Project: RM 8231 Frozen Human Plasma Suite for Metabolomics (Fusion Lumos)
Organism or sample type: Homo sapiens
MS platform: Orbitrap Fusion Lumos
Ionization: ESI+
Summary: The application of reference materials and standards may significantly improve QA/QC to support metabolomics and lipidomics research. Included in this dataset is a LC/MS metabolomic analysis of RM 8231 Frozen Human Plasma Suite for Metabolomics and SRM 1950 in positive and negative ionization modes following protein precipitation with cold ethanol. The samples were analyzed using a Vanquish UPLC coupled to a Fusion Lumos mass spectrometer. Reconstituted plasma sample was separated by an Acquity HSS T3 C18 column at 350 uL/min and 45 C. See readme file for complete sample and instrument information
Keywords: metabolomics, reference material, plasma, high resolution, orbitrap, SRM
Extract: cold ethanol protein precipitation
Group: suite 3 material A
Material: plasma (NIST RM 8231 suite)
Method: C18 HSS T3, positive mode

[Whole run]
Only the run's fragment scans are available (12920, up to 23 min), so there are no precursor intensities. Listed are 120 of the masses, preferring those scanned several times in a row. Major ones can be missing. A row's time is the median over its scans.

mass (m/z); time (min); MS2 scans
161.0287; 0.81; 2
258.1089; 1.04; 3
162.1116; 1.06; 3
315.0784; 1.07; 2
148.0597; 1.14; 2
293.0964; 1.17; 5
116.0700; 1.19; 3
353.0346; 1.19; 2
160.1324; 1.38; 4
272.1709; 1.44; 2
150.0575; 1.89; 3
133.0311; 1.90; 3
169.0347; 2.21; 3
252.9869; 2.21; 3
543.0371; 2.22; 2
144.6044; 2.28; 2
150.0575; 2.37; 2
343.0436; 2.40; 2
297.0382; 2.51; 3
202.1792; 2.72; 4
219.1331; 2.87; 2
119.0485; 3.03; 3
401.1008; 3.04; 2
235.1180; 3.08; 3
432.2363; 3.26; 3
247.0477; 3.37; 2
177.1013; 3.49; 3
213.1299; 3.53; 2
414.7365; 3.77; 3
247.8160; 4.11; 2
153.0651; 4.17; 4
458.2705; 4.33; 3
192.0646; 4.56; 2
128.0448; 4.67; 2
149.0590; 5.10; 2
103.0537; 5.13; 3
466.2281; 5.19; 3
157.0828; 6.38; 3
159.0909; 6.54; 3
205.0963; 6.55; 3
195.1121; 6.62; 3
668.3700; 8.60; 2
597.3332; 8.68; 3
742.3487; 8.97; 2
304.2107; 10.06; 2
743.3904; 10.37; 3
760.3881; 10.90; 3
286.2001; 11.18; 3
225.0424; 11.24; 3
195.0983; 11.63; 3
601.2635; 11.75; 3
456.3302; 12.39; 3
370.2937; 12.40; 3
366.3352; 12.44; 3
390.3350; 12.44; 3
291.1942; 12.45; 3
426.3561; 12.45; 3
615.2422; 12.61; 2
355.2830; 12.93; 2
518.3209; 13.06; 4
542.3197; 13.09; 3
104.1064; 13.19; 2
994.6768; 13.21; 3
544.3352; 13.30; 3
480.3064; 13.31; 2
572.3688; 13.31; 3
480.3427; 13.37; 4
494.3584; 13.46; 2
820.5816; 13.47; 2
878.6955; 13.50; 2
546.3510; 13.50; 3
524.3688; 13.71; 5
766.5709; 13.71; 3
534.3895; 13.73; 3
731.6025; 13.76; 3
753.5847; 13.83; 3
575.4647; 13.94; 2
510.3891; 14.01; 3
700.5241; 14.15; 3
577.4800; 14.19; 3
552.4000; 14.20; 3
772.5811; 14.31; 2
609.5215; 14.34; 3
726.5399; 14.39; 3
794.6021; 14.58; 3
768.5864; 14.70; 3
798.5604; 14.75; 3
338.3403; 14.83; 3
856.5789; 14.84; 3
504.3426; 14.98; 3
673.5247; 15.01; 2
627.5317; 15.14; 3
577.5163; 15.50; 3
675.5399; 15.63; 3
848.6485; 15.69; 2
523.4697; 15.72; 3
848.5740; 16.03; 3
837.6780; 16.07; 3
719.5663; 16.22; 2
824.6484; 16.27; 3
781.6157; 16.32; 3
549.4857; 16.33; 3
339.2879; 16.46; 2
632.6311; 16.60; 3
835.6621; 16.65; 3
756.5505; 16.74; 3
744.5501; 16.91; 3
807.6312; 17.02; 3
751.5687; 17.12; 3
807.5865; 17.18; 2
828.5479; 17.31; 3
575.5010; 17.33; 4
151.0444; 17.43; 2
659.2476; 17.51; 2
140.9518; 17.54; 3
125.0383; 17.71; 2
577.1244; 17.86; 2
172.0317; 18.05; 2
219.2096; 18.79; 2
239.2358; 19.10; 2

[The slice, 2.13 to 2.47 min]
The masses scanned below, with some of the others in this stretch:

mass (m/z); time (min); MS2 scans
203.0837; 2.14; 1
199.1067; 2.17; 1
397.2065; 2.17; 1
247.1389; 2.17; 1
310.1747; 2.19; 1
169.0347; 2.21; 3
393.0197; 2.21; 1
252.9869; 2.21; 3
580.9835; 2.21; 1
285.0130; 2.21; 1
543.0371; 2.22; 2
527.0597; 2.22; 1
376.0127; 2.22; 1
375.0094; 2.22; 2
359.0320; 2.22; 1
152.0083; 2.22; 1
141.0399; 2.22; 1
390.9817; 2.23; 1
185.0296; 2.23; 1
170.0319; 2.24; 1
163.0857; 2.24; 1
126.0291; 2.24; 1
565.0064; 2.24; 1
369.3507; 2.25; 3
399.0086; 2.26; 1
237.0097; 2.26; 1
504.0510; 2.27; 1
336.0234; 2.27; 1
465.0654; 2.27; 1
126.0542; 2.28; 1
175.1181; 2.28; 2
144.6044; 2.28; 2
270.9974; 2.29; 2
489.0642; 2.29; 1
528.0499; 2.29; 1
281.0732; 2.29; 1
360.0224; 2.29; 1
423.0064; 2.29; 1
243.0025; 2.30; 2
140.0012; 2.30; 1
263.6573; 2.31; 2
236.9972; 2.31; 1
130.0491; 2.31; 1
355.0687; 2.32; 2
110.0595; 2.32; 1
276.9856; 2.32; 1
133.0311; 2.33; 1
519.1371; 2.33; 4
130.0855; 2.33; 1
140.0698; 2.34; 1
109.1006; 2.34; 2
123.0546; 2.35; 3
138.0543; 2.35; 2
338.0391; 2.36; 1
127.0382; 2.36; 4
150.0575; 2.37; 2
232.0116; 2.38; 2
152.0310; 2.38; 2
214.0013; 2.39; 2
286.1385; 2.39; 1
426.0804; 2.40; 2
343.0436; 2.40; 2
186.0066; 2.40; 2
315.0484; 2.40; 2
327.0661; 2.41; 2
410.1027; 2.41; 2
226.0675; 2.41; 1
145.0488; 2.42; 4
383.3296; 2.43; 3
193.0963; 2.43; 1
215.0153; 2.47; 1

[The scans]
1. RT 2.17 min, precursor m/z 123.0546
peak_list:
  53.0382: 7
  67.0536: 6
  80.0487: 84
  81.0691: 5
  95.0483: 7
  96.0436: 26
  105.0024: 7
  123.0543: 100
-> Nicotinamide, C6H6N2O, [M+H]+, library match (level 2). SMILES NC(=O)c1cccnc1 Ambiguous: Isonicotinamide (NC(=O)c1ccncc1) fits too. Compound class: Organoheterocyclic compounds / Pyridines and derivatives.
Peak formulas, by exact mass:
- 53.0382 C4H5+ loss of C2H2N2O
- 80.0487 C5H6N+ loss of HNCO
- 96.0436 C5H6NO+ loss of HCN
- 123.0543 C6H7N2O+ precursor

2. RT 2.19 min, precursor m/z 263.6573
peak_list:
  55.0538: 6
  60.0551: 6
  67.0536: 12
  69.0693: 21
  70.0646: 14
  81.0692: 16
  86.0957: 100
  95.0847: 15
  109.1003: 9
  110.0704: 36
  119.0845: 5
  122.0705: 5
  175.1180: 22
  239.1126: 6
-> Low-mass fragments fit 55.0538 C4H7+. No formula scored well. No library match.

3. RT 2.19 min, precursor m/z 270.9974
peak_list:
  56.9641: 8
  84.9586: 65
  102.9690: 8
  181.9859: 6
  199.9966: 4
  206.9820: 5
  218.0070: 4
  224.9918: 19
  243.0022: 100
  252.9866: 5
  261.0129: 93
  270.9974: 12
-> Probably not a sample metabolite as such: calcium adduct ion, CaC6H7N4O6+. Estimated probability 0.55.

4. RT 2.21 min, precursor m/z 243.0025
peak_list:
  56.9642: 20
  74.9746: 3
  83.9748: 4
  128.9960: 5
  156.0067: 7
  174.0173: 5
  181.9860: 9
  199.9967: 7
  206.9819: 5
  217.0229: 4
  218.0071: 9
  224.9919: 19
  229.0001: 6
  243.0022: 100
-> Probably not a sample metabolite as such: calcium adduct ion, CaC5H7N4O5+. Estimated probability 0.58.

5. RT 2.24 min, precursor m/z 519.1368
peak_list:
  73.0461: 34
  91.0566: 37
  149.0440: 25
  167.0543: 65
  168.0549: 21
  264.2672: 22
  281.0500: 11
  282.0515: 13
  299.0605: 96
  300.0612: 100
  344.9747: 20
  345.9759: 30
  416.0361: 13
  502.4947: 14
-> No formula scored well. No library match.

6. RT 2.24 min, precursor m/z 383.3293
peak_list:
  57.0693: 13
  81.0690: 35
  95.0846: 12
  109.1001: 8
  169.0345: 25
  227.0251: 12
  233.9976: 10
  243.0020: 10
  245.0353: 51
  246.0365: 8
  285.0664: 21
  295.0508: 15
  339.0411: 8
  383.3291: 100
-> Tentative composition C27H43O+.

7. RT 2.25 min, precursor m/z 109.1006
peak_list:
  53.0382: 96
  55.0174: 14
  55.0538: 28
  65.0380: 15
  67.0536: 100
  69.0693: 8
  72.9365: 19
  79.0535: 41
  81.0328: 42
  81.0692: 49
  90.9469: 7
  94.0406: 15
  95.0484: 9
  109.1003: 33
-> Composition C8H13+; not identified further. Estimated probability 1.00.
Peak formulas, by exact mass:
- 53.0382 C4H5+ loss of C4H8
- 55.0538 C4H7+ loss of C4H6
- 65.0380 C5H5+ loss of C3H8
- 67.0536 C5H7+ loss of C3H6
- 69.0693 C5H9+ loss of C3H4
- 79.0535 C6H7+ loss of C2H6
- 81.0692 C6H9+ loss of C2H4
- 109.1003 C8H13+ precursor

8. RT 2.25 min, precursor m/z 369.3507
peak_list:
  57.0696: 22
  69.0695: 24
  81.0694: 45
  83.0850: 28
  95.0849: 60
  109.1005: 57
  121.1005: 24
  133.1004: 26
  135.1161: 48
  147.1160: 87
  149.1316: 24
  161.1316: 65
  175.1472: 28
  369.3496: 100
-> Composition C27H45+; not identified further. Estimated probability 1.00. Class: Steroids and steroid derivatives.
Peak formulas, by exact mass:
- 57.0696 C4H9+
- 69.0695 C5H9+
- 81.0694 C6H9+
- 83.0850 C6H11+
- 95.0849 C7H11+
- 109.1005 C8H13+
- 121.1005 C9H13+
- 133.1004 C10H13+
- 135.1161 C10H15+
- 147.1160 C11H15+
- 149.1316 C11H17+
- 161.1316 C12H17+
- 175.1472 C13H19+ loss of C14H26
- 369.3496 C27H45+ precursor

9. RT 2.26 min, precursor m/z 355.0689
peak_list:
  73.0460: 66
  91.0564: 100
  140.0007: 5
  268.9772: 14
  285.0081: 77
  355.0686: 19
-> Reads as siloxane background ion. Estimated probability 0.95.

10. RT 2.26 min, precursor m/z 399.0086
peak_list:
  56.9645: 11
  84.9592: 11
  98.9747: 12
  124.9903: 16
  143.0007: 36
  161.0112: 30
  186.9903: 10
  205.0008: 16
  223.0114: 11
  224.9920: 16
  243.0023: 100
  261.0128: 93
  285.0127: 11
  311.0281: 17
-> Tentative formulas, best first: C9H13N4O10P2+ 0.74. The first would be C9H12N4O10P2 as [M+H]+. Assuming C9H13N4O10P2+: peaks explained: 311.0281 C7H13N4O6P2+, 285.0127 C5H11N4O6P2+, 186.9903 C3H9O5P2+, 143.0007 C2H9O3P2+. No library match.

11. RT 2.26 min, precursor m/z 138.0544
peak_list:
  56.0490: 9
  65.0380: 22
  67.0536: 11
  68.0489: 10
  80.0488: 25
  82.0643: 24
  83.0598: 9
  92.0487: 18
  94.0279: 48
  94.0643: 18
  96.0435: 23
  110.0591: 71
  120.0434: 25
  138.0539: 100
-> Composition C7H8NO2+; not identified further. Estimated probability 0.99.
Peak formulas, by exact mass:
- 56.0490 C3H6N+ loss of C4H2O2
- 65.0380 C5H5+ loss of C2H3NO2
- 67.0536 C5H7+ loss of C2HNO2
- 68.0489 C4H6N+ loss of C3H2O2
- 80.0488 C5H6N+ loss of C2H2O2
- 82.0643 C5H8N+ loss of C2O2
- 92.0487 C6H6N+ loss of CH2O2
- 94.0279 C5H4NO+ loss of C2H4O
- 94.0643 C6H8N+ loss of CO2
- 96.0435 C5H6NO+ loss of C2H2O
- 110.0591 C6H8NO+ loss of CO
- 120.0434 C7H6NO+ loss of H2O
- 138.0539 C7H8NO2+ precursor

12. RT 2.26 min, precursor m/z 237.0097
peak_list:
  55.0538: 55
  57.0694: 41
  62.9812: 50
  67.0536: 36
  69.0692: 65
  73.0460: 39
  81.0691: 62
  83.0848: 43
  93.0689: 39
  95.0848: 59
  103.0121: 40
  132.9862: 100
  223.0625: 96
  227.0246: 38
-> No formula scored well. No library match.

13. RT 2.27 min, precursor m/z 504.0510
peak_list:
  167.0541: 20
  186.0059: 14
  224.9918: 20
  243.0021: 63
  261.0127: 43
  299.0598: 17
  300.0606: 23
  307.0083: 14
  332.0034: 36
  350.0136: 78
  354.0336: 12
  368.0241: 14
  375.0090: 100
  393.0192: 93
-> Reads as siloxane background ion. A better scan would help confirm this. Estimated probability 0.91.

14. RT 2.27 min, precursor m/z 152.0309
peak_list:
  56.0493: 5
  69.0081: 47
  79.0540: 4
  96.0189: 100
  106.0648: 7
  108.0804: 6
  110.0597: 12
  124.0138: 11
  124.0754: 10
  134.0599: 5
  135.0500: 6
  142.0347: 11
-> Tentative composition C5H7NNaO3+. Another ion of the same compound would help confirm this. Estimated probability 0.79.
Peak formulas, by exact mass:
- 56.0493 C3H6N+ loss of C2HNaO3
- 96.0189 C5H4O2+•

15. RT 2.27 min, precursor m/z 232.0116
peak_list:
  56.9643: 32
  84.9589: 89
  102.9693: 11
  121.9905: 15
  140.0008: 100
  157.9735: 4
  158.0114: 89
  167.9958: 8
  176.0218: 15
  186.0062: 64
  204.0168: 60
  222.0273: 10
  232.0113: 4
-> Probably not a sample metabolite as such: calcium adduct ion, CaC6H10NO6+. Estimated probability 0.95.

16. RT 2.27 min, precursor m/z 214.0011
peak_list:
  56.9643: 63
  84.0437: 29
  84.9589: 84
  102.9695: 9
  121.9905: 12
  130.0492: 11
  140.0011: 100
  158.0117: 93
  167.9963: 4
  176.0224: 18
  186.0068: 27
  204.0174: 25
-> Probably not a sample metabolite as such: calcium adduct ion, CaC6H8NO5+. Estimated probability 0.79.

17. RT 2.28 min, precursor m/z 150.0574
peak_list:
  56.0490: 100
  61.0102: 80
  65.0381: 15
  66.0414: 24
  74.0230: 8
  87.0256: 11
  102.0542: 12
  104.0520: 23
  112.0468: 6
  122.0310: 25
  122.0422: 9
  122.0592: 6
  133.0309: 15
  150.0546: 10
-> Tentative: Methionine (C5H11NO2S, [M+H]+), CSCCC(N)C(=O)O, or a close isomer. Class: Carboxylic acids and derivatives.
Peak formulas, by exact mass:
- 56.0490 C3H6N+ loss of C2H6O2S
- 61.0102 C2H5S+ loss of C3H7NO2
- 74.0230 C2H4NO2+ loss of C3H8S
- 87.0256 C4H7S+ loss of CH5NO2
- 102.0542 C4H8NO2+ loss of CH4S
- 104.0520 C4H10NS+ loss of CH2O2
- 133.0309 C5H9O2S+ loss of NH3

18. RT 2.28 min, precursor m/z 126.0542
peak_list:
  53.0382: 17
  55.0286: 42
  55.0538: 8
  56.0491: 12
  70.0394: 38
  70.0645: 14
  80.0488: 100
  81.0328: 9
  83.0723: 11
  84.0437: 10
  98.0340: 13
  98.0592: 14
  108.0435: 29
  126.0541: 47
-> C6H8NO2+; most likely C6H7NO2 as [M+H]+. No structure assigned. Estimated probability 0.90.
Structure candidates for C6H7NO2 [M+H]+, most likely first:
- 4-Aminocatechol, Nc1ccc(O)c(O)c1 0.32
- 3-aminobenzene-1,2-diol, Nc1cccc(O)c1O 0.07
- 3,6-Dihydronicotinic acid, O=C(O)C1C=CCN=C1 0.03
- not listed 0.58
Peak formulas, by exact mass:
- 53.0382 C4H5+ loss of C2H3NO2
- 55.0538 C4H7+ loss of C2HNO2
- 56.0491 C3H6N+ loss of C3H2O2
- 70.0645 C4H8N+ loss of C2O2
- 80.0488 C5H6N+ loss of CH2O2
- 81.0328 C5H5O+ loss of CH3NO
- 84.0437 C4H6NO+ loss of C2H2O
- 98.0592 C5H8NO+ loss of CO
- 108.0435 C6H6NO+ loss of H2O
- 126.0541 C6H8NO2+ precursor

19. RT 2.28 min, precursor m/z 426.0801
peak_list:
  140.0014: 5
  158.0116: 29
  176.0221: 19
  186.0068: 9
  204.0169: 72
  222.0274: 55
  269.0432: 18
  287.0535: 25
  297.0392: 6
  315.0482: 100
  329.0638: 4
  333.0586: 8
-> Reads as metal adduct ion. Estimated probability 0.50.

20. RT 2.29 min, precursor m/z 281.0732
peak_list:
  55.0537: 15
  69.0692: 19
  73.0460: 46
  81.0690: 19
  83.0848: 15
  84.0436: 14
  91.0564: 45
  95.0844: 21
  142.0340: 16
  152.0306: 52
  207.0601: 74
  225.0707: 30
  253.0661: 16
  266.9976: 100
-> Reads as siloxane background ion. A better scan would help confirm this. Estimated probability 0.93.

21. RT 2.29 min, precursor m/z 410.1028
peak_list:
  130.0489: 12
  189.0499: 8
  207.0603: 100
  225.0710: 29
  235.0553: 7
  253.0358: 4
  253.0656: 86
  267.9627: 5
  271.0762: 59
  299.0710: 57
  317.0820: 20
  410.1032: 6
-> Low-mass fragments fit 130.0489 C5H8NO3+. Tentative formulas, best first: C14H24N3O7S2+ 0.12. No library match.

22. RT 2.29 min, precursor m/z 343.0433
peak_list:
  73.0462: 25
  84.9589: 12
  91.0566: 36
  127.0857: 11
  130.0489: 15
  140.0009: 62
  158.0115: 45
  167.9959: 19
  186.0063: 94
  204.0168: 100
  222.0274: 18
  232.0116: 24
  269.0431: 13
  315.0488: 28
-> Mass differences fit C2H2O3 to 269.0431. Low-mass fragments fit 130.0489 C5H8NO3+, 127.0857 C6H11N2O+. No formula scored well. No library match.

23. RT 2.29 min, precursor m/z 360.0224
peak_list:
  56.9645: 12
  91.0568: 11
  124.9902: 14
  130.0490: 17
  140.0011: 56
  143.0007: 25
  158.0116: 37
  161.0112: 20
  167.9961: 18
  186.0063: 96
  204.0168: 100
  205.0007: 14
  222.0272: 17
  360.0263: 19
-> Probably not a sample metabolite as such: calcium adduct ion, CaC11H14NO10+. Estimated probability 0.54.

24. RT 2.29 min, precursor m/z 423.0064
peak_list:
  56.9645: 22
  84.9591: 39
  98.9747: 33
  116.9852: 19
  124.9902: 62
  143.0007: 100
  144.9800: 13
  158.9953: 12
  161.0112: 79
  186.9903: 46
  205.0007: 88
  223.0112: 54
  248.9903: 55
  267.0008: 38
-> Reads as metal adduct ion. Estimated probability 0.62.

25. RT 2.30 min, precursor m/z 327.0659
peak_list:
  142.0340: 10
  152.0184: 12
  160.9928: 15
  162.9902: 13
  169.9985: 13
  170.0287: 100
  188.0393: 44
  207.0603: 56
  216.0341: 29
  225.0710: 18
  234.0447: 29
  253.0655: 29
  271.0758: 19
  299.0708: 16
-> Mass differences fit CO to 299.0708, C2H2O3 to 253.0655. No formula scored well. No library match.

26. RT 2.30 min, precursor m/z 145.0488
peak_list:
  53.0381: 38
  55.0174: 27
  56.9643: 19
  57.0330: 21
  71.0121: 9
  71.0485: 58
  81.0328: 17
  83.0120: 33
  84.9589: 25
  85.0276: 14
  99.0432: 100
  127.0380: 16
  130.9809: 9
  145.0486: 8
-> Composition C6H9O4+; not identified further. May be an in-source fragment. Estimated probability 1.00.
Peak formulas, by exact mass:
- 53.0381 C4H5+ loss of C2H4O4
- 55.0174 C3H3O+ loss of C3H6O3
- 57.0330 C3H5O+ loss of C3H4O3
- 71.0121 C3H3O2+ loss of C3H6O2
- 71.0485 C4H7O+ loss of C2H2O3
- 81.0328 C5H5O+ loss of CH2O2 + H2O
- 83.0120 C4H3O2+ loss of C2H6O2
- 85.0276 C4H5O2+ loss of C2H4O2
- 99.0432 C5H7O2+ loss of CH2O2
- 127.0380 C6H7O3+ loss of H2O
- 145.0486 C6H9O4+ precursor

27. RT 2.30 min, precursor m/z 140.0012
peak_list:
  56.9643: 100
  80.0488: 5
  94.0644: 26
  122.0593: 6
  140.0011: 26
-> No formula scored well. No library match.

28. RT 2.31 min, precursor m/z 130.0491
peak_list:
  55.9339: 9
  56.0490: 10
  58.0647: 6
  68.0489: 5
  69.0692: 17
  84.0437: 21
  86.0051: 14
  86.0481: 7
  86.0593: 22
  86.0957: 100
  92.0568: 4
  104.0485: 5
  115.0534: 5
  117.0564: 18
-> Composition C5H8NO3+; not identified further. A better scan would help confirm this. Some main peaks are unassigned, so the spectrum may be mixed.

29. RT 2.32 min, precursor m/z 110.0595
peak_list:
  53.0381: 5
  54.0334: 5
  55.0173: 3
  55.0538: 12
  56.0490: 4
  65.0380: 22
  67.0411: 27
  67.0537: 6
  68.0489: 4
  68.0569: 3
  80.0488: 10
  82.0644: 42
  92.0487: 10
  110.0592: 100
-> Composition C6H8NO+; not identified further. Estimated probability 1.00.
Peak formulas, by exact mass:
- 53.0381 C4H5+ loss of C2H3NO
- 54.0334 C3H4N+ loss of C3H4O
- 55.0173 C3H3O+ loss of C3H5N
- 55.0538 C4H7+ loss of C2HNO
- 56.0490 C3H6N+ loss of C3H2O
- 65.0380 C5H5+ loss of CH3NO
- 67.0537 C5H7+ loss of HNCO
- 68.0489 C4H6N+ loss of C2H2O
- 80.0488 C5H6N+ loss of CH2O
- 82.0644 C5H8N+ loss of CO
- 92.0487 C6H6N+ loss of H2O
- 110.0592 C6H8NO+ precursor

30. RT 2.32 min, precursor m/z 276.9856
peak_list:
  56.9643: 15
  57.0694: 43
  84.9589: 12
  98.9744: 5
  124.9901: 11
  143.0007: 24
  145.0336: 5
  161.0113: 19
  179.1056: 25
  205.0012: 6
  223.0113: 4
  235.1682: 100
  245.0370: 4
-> Probably not a sample metabolite as such: calcium adduct ion, CaC7H9O9+. A better scan would help confirm this. Estimated probability 0.79.

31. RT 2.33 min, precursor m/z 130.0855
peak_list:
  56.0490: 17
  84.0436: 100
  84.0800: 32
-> C6H12NO2+; most likely C6H11NO2 as [M+H]+. No structure assigned. Estimated probability 0.91.
Peak formulas, by exact mass:
- 56.0490 C3H6N+ loss of C3H6O2
- 84.0436 C4H6NO+ loss of C2H6O
- 84.0800 C5H10N+ loss of CH2O2

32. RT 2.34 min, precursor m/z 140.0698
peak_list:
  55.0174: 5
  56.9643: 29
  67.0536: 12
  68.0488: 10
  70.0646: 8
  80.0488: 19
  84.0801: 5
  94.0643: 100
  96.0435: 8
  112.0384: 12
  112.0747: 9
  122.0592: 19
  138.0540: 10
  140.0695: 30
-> Composition C7H10NO2+; not identified further. Estimated probability 1.00.
Structure candidates, most likely first:
- deferiprone, Cc1c(O)c(=O)ccn1C as [M+H]+ 0.07
- 5-(hydroxymethyl)-1-methylpyrrole-2-carbaldehyde, Cn1c(C=O)ccc1CO as [M+H]+ 0.06
- 1,4-dimethylpyridin-1-ium-2,3-diol, Cc1cc[n+](C)c(O)c1O as [M+H]+ 0.03
- not listed 0.84
Peak formulas, by exact mass:
- 55.0174 C3H3O+ loss of C4H7NO
- 67.0536 C5H7+ loss of C2H3NO2
- 68.0488 C4H6N+ loss of C3H4O2
- 70.0646 C4H8N+ loss of C3H2O2
- 80.0488 C5H6N+ loss of C2H4O2
- 84.0801 C5H10N+ loss of C2O2
- 94.0643 C6H8N+ loss of CH2O2
- 96.0435 C5H6NO+ loss of C2H4O
- 112.0384 C5H6NO2+ loss of C2H4
- 112.0747 C6H10NO+ loss of CO
- 122.0592 C7H8NO+ loss of H2O
- 140.0695 C7H10NO2+ precursor

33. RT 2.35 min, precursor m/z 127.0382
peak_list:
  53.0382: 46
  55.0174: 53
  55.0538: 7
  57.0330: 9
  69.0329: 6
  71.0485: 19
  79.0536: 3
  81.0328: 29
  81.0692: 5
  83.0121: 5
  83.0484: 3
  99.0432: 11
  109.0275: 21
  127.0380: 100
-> Composition C6H7O3+; not identified further. Estimated probability 0.99.
Peak formulas, by exact mass:
- 53.0382 C4H5+ loss of C2H2O3
- 55.0174 C3H3O+ loss of C3H4O2
- 55.0538 C4H7+ loss of C2O3
- 57.0330 C3H5O+ loss of C3H2O2
- 69.0329 C4H5O+ loss of C2H2O2
- 71.0485 C4H7O+ loss of C2O2
- 81.0328 C5H5O+ loss of CH2O2
- 83.0121 C4H3O2+ loss of C2H4O
- 83.0484 C5H7O+ loss of CO2
- 99.0432 C5H7O2+ loss of CO
- 109.0275 C6H5O2+ loss of H2O
- 127.0380 C6H7O3+ precursor

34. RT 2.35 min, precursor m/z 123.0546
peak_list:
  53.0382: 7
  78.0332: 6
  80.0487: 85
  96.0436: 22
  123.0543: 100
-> Neutral formula C6H6N2O ([M+H]+); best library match Nicotinamide, SMILES NC(=O)c1cccnc1. Belongs to Pyridines and derivatives.
Peak formulas, by exact mass:
- 53.0382 C4H5+ loss of C2H2N2O
- 78.0332 C5H4N+ loss of CH3NO
- 80.0487 C5H6N+ loss of HNCO
- 96.0436 C5H6NO+ loss of HCN
- 123.0543 C6H7N2O+ precursor

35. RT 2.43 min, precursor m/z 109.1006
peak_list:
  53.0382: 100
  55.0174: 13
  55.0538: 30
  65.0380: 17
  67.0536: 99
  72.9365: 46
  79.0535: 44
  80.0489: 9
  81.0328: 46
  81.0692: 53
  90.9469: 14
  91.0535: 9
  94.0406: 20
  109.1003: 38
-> Composition C8H13+; not identified further. May be an in-source fragment. Estimated probability 1.00.
Peak formulas, by exact mass:
- 53.0382 C4H5+ loss of C4H8
- 55.0538 C4H7+ loss of C4H6
- 65.0380 C5H5+ loss of C3H8
- 67.0536 C5H7+ loss of C3H6
- 79.0535 C6H7+ loss of C2H6
- 81.0692 C6H9+ loss of C2H4
- 109.1003 C8H13+ precursor

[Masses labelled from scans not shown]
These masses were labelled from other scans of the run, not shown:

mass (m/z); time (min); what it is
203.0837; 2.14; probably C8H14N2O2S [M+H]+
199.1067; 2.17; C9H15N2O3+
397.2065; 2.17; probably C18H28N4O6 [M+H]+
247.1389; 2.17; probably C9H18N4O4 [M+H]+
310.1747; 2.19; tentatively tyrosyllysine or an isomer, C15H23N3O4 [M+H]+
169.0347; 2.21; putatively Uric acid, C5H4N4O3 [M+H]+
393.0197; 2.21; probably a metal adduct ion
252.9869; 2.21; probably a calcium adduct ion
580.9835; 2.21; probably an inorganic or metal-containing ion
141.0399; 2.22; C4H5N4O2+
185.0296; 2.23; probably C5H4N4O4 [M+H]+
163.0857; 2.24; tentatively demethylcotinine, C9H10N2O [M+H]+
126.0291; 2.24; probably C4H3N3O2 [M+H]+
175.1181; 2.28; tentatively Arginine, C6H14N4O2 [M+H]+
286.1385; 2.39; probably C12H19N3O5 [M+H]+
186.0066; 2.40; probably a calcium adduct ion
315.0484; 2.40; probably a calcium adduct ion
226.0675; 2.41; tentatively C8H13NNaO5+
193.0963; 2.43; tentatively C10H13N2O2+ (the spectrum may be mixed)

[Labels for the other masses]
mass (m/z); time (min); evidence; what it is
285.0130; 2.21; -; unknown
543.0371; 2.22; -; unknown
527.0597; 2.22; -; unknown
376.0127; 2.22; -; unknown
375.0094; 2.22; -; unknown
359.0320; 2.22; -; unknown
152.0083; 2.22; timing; probably [M+H-NH3]+ of the molecule that gives 169.0347 (putatively Uric acid)
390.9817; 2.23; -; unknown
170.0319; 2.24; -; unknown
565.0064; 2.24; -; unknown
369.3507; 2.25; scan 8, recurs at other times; C27H45+ (perhaps background, or a peak's tail)
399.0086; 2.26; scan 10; unknown
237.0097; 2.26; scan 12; unknown
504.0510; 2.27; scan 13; probably a siloxane background ion
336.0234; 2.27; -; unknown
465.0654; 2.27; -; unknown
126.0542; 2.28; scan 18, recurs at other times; probably C6H7NO2 [M+H]+ (perhaps background, or a peak's tail)
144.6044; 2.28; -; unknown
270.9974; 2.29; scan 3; probably a calcium adduct ion
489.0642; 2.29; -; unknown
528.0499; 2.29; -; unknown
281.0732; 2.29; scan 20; probably a siloxane background ion
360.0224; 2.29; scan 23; probably a calcium adduct ion
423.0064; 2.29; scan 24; probably a metal adduct ion
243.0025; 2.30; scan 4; probably a calcium adduct ion
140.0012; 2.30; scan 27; unknown
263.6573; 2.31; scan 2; unknown
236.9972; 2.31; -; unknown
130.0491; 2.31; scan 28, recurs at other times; probably C5H8NO3+ (the spectrum may be mixed) (perhaps background, or a peak's tail)
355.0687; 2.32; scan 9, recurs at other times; probably a siloxane background ion (perhaps background, or a peak's tail)
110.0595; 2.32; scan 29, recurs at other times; C6H8NO+ (perhaps background, or a peak's tail)
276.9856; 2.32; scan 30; probably a calcium adduct ion
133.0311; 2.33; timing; probably [M+H-NH3]+ of the molecule that gives 150.0575 (tentatively Methionine or an isomer)
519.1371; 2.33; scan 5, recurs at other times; unknown (perhaps background, or a peak's tail)
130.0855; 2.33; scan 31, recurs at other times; probably C6H11NO2 [M+H]+ (perhaps background, or a peak's tail)
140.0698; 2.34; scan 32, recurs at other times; C7H10NO2+ (perhaps background, or a peak's tail)
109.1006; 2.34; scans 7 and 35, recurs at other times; C8H13+ (perhaps background, or a peak's tail)
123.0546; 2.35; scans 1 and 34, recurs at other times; putatively Nicotinamide or an isomer, C6H6N2O [M+H]+ (perhaps background, or a peak's tail)
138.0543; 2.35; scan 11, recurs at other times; C7H8NO2+ (perhaps background, or a peak's tail)
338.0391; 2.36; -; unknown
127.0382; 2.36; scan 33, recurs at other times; C6H7O3+ (perhaps background, or a peak's tail)
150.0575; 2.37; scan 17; tentatively Methionine or an isomer, C5H11NO2S [M+H]+
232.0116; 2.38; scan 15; probably a calcium adduct ion
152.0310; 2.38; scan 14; tentatively C5H7NNaO3+
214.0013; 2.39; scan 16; probably a calcium adduct ion
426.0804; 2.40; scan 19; probably a metal adduct ion
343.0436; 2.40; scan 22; unknown
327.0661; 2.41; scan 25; unknown
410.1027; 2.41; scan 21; unknown
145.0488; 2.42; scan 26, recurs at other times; C6H9O4+ (perhaps background, or a peak's tail)
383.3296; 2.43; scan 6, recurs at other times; tentatively C27H43O+ (perhaps background, or a peak's tail)
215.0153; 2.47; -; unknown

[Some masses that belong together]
- At 2.21 min, 2 masses probably come from one molecule, putatively Uric acid (C5H4N4O3): 169.0347 [M+H]+ and 152.0083 [M+H-NH3]+.
- At 2.37 min, 2 masses probably come from one molecule, tentatively Methionine or an isomer (C5H11NO2S): 150.0575 [M+H]+ and 133.0311 [M+H-NH3]+.